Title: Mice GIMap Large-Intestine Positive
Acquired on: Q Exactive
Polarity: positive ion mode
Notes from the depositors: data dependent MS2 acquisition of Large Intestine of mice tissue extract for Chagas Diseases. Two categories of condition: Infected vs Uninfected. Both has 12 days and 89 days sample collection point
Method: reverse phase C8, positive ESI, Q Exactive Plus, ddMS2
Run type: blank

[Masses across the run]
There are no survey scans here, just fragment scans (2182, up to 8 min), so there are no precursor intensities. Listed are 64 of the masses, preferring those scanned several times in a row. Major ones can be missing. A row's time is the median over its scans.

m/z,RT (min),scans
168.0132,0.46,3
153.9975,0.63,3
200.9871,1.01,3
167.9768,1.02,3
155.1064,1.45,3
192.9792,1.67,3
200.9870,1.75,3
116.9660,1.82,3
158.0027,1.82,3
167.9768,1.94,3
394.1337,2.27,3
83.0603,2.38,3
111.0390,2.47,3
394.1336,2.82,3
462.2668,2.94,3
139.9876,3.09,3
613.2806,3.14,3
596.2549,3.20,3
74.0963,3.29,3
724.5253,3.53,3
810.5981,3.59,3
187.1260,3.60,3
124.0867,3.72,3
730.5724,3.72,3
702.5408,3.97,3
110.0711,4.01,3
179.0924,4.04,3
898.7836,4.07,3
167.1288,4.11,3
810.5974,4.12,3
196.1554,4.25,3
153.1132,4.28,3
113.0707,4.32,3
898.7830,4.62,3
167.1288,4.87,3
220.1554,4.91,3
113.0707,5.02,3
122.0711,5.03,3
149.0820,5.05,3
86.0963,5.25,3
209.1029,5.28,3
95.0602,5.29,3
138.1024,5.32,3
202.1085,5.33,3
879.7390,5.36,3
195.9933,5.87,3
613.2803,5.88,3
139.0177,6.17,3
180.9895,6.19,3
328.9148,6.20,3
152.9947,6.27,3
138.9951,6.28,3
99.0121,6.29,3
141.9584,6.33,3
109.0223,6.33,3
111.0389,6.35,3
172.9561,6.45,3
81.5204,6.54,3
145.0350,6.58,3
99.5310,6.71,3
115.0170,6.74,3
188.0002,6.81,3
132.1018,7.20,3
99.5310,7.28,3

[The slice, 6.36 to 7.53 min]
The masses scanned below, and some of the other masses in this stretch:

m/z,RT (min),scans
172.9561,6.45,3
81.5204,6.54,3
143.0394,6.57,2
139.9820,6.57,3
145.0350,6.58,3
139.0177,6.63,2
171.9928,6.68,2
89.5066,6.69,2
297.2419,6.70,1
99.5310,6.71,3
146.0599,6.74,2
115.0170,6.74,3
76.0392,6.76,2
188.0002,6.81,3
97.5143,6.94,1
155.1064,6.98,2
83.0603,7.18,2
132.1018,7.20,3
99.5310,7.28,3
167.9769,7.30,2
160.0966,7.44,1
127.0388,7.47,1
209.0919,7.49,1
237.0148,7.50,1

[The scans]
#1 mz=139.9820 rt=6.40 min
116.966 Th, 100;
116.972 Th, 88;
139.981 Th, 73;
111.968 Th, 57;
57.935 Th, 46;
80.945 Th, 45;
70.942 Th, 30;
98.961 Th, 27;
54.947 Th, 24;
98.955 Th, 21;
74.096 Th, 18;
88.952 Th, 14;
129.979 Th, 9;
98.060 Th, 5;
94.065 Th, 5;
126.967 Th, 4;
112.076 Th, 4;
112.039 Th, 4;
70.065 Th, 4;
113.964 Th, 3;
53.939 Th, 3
Reads as inorganic or metal-containing ion. (p = 0.80)

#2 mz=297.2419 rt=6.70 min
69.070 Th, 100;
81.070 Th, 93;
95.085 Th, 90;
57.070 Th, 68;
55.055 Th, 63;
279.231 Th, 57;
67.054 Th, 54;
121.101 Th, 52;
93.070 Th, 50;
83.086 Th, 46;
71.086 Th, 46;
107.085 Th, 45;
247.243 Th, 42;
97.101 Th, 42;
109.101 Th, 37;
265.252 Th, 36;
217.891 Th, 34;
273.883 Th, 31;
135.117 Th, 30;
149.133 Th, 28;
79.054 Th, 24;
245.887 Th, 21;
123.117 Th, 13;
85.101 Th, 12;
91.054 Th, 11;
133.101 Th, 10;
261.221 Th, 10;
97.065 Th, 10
Tentatively the lipid FA 18:1;O2 (C18H34O4, [M+H-H2O]+). (p = 0.52).
Peaks:
- 55.055 C4H7+
- 57.070 C4H9+
- 67.054 C5H7+
- 69.070 C5H9+
- 71.086 C5H11+
- 79.054 C6H7+
- 81.070 C6H9+
- 83.086 C6H11+
- 85.101 C6H13+
- 91.054 C7H7+
- 93.070 C7H9+
- 95.085 C7H11+
- 97.065 C6H9O+
- 97.101 C7H13+
- 107.085 C8H11+
- 109.101 C8H13+
- 121.101 C9H13+
- 123.117 C9H15+
- 133.101 C10H13+
- 135.117 C10H15+
- 149.133 C11H17+
- 261.221 C18H29O+
- 279.231 C18H31O2+

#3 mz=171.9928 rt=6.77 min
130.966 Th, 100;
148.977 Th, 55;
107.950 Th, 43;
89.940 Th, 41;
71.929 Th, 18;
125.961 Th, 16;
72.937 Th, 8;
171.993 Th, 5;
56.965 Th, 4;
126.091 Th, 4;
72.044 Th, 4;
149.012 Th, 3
Reads as inorganic or metal-containing ion. (p = 0.80)

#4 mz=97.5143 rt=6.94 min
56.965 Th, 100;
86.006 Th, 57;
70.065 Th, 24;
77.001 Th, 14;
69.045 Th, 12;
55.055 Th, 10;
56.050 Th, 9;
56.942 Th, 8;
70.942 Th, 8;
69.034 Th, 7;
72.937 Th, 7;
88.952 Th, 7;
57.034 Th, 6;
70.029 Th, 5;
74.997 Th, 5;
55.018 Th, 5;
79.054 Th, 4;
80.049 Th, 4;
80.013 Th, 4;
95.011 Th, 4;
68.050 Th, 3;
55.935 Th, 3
Formula: undetermined. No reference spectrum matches.

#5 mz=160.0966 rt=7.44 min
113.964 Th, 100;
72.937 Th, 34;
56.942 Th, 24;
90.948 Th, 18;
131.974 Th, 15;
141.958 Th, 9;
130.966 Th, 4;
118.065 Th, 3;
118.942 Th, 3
Ion formula probably C7H14NO3+. A better scan would help confirm this. Some main peaks are unassigned, so the spectrum may be mixed.

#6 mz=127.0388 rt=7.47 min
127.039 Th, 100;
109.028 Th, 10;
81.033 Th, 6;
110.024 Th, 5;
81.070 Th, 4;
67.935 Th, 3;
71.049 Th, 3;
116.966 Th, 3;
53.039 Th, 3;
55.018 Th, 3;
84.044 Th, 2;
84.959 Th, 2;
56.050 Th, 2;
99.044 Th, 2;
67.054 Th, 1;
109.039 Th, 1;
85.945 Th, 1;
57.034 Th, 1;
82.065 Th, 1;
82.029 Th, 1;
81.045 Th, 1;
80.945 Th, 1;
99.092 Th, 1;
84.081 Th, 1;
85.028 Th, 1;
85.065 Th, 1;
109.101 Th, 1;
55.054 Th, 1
Ion formula C6H7O3+; adduct and structure open.

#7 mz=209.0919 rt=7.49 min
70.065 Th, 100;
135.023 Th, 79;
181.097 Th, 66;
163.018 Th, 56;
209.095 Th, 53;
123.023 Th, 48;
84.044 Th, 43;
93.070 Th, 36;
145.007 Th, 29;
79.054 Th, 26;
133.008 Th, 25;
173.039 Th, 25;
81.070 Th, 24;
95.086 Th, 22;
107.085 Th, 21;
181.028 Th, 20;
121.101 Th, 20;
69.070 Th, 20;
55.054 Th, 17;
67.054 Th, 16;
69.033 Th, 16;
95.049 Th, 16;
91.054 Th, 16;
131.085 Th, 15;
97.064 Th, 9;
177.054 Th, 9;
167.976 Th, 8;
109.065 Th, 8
Losses from the precursor: CO to 181.097. Small ions: 131.085 C10H11+, 121.101 C9H13+, 109.065 C7H9O+, 107.085 C8H11+, 97.064 C6H9O+, 95.086 C7H11+, 95.049 C6H7O+, 93.070 C7H9+, 91.054 C7H7+, 84.044 C4H6NO+, 81.070 C6H9+, 79.054 C6H7+, 70.065 C4H8N+, 69.070 C5H9+, 69.033 C4H5O+, 67.054 C5H7+, 55.054 C4H7+. Formula: undetermined. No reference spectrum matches.

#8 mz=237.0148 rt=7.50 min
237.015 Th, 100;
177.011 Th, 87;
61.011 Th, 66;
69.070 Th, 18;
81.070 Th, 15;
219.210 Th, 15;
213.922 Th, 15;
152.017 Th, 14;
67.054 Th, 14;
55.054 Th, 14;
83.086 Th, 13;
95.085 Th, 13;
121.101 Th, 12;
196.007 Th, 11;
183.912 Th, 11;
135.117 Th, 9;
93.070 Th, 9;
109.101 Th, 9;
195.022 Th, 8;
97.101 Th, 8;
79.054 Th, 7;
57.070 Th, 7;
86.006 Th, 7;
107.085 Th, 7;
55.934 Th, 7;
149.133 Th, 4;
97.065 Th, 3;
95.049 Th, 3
[M+H]+ of C10H8N2OS2; best candidate, uncertain: 2-(4,5-dihydro-1,3-thiazol-2-yl)-1,3-benzothiazol-6-ol, Oc1ccc2nc(C3=NCCS3)sc2c1.

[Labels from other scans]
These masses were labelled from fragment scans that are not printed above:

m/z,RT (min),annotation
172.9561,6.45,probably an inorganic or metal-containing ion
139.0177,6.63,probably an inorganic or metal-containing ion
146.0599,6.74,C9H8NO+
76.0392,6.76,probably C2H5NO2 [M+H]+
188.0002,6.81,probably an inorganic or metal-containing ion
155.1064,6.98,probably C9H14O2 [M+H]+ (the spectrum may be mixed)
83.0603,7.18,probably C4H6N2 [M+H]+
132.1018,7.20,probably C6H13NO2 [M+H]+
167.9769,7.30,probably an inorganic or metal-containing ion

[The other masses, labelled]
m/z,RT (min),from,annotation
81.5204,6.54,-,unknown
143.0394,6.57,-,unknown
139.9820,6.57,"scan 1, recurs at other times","probably an inorganic or metal-containing ion (perhaps background, or a peak's tail)"
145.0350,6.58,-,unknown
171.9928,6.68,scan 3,probably an inorganic or metal-containing ion
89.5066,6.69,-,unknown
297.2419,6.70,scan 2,"tentatively FA 18:1;O2, C18H34O4 [M+H-H2O]+"
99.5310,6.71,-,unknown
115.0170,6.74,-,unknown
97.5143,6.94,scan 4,unknown
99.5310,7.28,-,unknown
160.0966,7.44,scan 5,tentatively C7H14NO3+ (the spectrum may be mixed)
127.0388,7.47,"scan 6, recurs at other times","probably C6H7O3+ (perhaps background, or a peak's tail)"
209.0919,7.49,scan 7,unknown
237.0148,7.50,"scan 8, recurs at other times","tentatively 2-(4,5-dihydro-1,3-thiazol-2-yl)-1,3-benzothiazol-6-ol, C10H8N2OS2 [M+H]+ (perhaps background, or a peak's tail)"